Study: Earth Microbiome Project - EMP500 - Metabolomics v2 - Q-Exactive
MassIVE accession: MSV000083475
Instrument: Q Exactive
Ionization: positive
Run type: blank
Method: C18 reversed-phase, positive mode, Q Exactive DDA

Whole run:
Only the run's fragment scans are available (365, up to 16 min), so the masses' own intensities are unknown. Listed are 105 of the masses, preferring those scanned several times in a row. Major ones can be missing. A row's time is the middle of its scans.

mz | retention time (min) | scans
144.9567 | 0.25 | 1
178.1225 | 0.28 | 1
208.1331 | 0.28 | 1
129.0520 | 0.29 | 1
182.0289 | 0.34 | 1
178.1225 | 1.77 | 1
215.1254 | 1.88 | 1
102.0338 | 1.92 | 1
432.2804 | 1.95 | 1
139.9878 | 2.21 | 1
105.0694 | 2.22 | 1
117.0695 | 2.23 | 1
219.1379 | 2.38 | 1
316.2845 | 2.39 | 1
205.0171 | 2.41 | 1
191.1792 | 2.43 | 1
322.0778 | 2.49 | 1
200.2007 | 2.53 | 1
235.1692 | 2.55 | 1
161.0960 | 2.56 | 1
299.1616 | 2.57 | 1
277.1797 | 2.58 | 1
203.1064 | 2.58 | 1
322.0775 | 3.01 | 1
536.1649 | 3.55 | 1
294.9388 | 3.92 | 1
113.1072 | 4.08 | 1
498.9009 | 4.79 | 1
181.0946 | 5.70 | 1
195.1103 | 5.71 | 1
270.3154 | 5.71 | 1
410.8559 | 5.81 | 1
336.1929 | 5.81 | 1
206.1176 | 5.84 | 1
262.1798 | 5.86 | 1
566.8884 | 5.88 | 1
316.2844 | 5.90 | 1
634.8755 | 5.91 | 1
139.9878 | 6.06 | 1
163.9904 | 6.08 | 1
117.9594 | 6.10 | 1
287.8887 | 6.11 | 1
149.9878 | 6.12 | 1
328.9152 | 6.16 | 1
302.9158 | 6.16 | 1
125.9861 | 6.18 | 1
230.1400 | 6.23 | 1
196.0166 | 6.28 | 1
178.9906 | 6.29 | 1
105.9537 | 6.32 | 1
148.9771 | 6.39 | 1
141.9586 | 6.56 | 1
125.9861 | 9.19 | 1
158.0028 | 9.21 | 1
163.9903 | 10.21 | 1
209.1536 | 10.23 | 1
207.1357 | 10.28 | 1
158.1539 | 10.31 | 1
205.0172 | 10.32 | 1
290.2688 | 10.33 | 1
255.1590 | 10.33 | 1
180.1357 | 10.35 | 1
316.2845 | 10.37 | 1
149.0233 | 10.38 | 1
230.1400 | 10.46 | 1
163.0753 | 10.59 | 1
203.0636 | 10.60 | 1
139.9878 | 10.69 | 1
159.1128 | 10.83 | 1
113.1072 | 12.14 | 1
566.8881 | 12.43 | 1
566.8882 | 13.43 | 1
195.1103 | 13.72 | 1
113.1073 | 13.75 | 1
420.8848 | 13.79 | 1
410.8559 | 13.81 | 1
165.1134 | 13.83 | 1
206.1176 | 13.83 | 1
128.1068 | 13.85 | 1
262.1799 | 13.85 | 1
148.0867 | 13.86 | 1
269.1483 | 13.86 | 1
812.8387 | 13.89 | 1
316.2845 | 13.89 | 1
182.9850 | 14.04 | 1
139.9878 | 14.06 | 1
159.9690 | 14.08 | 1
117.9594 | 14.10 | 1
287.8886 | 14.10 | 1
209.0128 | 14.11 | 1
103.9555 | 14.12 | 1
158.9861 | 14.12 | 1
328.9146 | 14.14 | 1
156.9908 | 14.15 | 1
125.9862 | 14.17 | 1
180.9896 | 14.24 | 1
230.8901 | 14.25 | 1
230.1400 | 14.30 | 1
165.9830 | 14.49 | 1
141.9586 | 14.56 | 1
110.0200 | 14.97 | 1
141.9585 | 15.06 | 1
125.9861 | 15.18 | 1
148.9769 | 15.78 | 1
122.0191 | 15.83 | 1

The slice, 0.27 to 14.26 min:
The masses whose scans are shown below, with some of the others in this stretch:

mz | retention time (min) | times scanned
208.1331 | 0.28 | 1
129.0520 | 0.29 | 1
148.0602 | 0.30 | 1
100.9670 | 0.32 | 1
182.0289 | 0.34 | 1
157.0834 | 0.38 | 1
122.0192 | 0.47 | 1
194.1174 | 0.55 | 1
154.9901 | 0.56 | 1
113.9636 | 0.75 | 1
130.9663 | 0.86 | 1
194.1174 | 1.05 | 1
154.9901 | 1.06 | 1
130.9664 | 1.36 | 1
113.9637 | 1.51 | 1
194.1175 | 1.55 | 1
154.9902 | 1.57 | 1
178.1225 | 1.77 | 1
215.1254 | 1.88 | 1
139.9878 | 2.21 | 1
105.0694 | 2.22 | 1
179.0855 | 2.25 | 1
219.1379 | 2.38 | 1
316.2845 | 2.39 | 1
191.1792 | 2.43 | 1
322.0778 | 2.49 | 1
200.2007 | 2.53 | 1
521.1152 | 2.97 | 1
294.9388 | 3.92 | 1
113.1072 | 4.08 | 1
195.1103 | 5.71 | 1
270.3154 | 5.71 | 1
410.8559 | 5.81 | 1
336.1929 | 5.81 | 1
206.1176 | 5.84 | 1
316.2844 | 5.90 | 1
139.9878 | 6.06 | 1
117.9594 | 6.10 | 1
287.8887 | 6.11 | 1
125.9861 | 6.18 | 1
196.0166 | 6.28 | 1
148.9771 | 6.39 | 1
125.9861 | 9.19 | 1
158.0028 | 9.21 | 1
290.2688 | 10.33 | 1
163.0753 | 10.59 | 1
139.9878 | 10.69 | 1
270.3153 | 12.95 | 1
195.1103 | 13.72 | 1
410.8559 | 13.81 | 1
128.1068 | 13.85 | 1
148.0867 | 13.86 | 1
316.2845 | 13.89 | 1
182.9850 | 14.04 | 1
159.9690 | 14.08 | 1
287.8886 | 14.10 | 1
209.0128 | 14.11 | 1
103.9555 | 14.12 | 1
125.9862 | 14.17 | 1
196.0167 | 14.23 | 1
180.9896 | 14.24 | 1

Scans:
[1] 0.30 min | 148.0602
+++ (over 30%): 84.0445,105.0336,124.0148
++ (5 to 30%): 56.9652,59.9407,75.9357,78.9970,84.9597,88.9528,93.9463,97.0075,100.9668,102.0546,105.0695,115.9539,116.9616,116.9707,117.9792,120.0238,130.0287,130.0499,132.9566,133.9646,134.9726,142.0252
The ion is C5H10NO4+. Some main peaks are unassigned, so the spectrum may be mixed.

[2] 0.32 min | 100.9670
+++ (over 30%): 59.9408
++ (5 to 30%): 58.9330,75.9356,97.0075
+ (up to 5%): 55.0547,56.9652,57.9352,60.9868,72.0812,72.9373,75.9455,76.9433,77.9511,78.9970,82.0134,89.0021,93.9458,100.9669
Likely inorganic or metal-containing ion.

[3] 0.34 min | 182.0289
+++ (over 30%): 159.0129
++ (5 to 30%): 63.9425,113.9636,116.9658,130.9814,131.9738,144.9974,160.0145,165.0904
Likely inorganic or metal-containing ion. This scan alone may not settle the call.

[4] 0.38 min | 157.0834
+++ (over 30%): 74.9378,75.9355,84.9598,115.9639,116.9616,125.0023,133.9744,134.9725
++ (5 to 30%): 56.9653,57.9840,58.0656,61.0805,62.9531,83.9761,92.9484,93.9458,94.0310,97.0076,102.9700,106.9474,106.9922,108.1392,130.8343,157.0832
Ion formula probably C6H14NaO3+. The call may need more than this one scan. Some main peaks are unassigned, so the spectrum may be mixed.

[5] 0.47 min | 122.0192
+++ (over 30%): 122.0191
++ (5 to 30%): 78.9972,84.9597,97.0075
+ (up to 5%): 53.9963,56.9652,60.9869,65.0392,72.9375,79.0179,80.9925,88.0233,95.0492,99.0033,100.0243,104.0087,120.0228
No formula scored well. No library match.

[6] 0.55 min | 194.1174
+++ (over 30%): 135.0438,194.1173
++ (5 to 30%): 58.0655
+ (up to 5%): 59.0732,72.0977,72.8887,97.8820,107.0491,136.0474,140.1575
[M]+ of C11H16NO2; a weak lead is (4-carboxyphenyl)methyl-trimethylazanium, C[N+](C)(C)Cc1ccc(C(=O)O)cc1 or something close to it.
Ranked candidates for C11H16NO2 [M]+:
  (4-carboxyphenyl)methyl-trimethylazanium, C[N+](C)(C)Cc1ccc(C(=O)O)cc1 (35%)
  (3-carboxyphenyl)methyl-trimethylazanium, C[N+](C)(C)Cc1cccc(C(=O)O)c1 (6%)
  other (59%)
Assigned peaks:
  194.1173 C11H16NO2+ (precursor)
  135.0438 C8H7O2+
  107.0491 C7H7O+
  58.0655 C3H8N+

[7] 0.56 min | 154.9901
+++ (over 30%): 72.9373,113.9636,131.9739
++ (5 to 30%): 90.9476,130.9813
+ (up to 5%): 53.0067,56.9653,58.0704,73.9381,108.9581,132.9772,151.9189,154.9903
Likely inorganic or metal-containing ion.

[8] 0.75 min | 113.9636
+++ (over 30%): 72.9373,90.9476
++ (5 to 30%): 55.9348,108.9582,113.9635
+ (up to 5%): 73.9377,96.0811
Reads as iron adduct ion (FeC2H4NO+).

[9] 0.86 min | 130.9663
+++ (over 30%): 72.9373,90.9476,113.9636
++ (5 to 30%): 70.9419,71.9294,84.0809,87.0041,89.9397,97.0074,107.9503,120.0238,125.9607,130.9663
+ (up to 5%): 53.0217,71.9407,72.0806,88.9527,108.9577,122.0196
Likely inorganic or metal-containing ion.

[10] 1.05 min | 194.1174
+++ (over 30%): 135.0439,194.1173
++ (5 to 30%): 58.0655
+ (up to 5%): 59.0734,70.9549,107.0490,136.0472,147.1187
[M]+ of C11H16NO2; a weak lead is (4-carboxyphenyl)methyl-trimethylazanium, C[N+](C)(C)Cc1ccc(C(=O)O)cc1 or something close to it.
Ranked candidates for C11H16NO2 [M]+:
  (4-carboxyphenyl)methyl-trimethylazanium, C[N+](C)(C)Cc1ccc(C(=O)O)cc1 (35%)
  (3-carboxyphenyl)methyl-trimethylazanium, C[N+](C)(C)Cc1cccc(C(=O)O)c1 (6%)
  other (59%)
Assigned peaks:
  194.1173 C11H16NO2+ (precursor)
  135.0439 C8H7O2+
  107.0490 C7H7O+
  58.0655 C3H8N+

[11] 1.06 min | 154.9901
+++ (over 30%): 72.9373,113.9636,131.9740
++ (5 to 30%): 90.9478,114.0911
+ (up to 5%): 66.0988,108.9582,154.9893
Likely inorganic or metal-containing ion.

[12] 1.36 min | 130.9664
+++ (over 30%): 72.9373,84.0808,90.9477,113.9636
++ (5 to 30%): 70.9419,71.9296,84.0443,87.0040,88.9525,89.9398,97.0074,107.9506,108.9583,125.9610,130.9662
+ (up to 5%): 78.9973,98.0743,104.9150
Likely inorganic or metal-containing ion.

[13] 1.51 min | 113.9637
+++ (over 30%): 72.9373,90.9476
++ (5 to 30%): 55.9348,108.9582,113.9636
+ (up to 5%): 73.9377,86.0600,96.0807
Reads as iron adduct ion (FeC2H4NO+).

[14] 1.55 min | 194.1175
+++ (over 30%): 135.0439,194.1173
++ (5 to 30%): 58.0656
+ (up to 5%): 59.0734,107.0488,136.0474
[M]+ of C11H16NO2; a weak lead is (4-carboxyphenyl)methyl-trimethylazanium, C[N+](C)(C)Cc1ccc(C(=O)O)cc1 or something close to it.
Ranked candidates for C11H16NO2 [M]+:
  (4-carboxyphenyl)methyl-trimethylazanium, C[N+](C)(C)Cc1ccc(C(=O)O)cc1 (35%)
  (3-carboxyphenyl)methyl-trimethylazanium, C[N+](C)(C)Cc1cccc(C(=O)O)c1 (6%)
  other (59%)
Assigned peaks:
  194.1173 C11H16NO2+ (precursor)
  135.0439 C8H7O2+
  107.0488 C7H7O+
  58.0656 C3H8N+

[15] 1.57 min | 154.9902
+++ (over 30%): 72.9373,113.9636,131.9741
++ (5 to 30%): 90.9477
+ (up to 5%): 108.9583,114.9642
Likely inorganic or metal-containing ion.

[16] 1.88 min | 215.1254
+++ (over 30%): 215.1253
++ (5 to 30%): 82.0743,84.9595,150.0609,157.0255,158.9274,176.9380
Likely inorganic or metal-containing ion. This scan alone may not settle the call.

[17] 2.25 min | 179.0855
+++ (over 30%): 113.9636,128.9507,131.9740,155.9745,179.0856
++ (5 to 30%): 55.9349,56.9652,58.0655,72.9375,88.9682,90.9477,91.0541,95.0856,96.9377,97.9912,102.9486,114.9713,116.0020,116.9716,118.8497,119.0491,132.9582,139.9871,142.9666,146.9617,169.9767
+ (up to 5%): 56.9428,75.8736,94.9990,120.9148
No formula scored well. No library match.

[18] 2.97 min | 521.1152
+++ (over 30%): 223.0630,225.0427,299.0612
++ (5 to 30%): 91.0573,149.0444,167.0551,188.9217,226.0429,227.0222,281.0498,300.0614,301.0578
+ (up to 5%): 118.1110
Likely siloxane background ion.

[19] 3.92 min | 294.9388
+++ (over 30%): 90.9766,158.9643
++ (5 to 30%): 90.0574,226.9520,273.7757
Likely salt cluster ion.

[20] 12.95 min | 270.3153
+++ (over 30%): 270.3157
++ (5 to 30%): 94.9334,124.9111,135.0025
Ion formula probably C18H40N+.

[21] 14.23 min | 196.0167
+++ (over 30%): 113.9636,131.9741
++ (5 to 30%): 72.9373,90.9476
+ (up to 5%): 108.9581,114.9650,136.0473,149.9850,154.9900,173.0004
Likely inorganic or metal-containing ion.

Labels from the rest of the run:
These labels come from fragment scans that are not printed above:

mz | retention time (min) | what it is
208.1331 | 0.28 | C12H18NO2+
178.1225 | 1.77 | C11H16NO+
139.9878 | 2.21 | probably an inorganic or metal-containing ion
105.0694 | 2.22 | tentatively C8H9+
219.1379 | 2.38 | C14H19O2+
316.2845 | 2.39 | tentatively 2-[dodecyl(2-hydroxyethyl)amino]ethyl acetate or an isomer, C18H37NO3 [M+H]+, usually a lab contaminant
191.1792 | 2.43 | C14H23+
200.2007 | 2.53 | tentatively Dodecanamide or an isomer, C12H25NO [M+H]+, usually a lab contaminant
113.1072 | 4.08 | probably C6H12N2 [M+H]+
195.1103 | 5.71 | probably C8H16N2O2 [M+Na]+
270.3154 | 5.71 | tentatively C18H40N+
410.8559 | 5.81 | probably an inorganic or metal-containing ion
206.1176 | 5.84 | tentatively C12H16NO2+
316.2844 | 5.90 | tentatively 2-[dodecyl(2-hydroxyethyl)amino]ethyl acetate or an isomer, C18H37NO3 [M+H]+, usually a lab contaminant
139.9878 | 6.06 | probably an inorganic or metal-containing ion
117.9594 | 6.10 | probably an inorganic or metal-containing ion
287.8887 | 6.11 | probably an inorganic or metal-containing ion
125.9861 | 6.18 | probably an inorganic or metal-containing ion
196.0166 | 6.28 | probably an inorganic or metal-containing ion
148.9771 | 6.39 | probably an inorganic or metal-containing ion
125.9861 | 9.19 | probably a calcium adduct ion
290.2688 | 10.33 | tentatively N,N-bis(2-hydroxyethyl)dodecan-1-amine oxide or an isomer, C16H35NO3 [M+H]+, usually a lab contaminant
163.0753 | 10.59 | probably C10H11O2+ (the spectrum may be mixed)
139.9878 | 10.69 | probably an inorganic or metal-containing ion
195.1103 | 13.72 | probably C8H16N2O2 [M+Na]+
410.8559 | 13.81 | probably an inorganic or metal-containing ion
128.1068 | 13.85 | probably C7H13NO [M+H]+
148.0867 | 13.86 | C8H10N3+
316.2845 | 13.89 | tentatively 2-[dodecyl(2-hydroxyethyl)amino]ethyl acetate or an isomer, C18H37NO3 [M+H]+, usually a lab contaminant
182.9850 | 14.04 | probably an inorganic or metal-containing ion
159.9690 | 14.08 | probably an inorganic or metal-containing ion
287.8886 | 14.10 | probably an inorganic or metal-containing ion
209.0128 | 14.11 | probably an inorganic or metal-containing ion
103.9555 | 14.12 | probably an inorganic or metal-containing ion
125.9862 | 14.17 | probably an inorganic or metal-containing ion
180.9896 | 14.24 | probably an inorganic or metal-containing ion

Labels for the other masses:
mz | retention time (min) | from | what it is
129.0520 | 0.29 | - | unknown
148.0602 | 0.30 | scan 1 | probably C5H10NO4+ (the spectrum may be mixed)
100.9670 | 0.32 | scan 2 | probably an inorganic or metal-containing ion
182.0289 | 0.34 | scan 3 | probably an inorganic or metal-containing ion
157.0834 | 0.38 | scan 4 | tentatively C6H14NaO3+ (the spectrum may be mixed)
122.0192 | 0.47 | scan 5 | unknown
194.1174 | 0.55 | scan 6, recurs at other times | tentatively (4-carboxyphenyl)methyl-trimethylazanium or an isomer, C11H16NO2 [M]+, usually a lab contaminant (perhaps background, or a peak's tail)
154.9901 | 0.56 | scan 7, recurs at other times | probably an inorganic or metal-containing ion (perhaps background, or a peak's tail)
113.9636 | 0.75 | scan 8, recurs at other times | probably an iron adduct ion (perhaps background, or a peak's tail)
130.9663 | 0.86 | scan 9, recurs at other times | probably an inorganic or metal-containing ion (perhaps background, or a peak's tail)
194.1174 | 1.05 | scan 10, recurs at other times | tentatively (4-carboxyphenyl)methyl-trimethylazanium or an isomer, C11H16NO2 [M]+, usually a lab contaminant (perhaps background, or a peak's tail)
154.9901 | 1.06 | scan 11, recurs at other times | probably an inorganic or metal-containing ion (perhaps background, or a peak's tail)
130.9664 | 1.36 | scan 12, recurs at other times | probably an inorganic or metal-containing ion (perhaps background, or a peak's tail)
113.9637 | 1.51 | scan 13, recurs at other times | probably an iron adduct ion (perhaps background, or a peak's tail)
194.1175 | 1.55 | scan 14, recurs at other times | tentatively (4-carboxyphenyl)methyl-trimethylazanium or an isomer, C11H16NO2 [M]+, usually a lab contaminant (perhaps background, or a peak's tail)
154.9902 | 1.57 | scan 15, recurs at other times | probably an inorganic or metal-containing ion (perhaps background, or a peak's tail)
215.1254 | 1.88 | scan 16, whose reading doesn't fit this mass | unknown
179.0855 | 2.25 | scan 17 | unknown
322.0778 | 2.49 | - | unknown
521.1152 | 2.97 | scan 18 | probably a siloxane background ion
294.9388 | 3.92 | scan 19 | probably a salt cluster ion
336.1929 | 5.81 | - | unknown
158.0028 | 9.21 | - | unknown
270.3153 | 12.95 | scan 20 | tentatively C18H40N+
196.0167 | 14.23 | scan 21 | probably an inorganic or metal-containing ion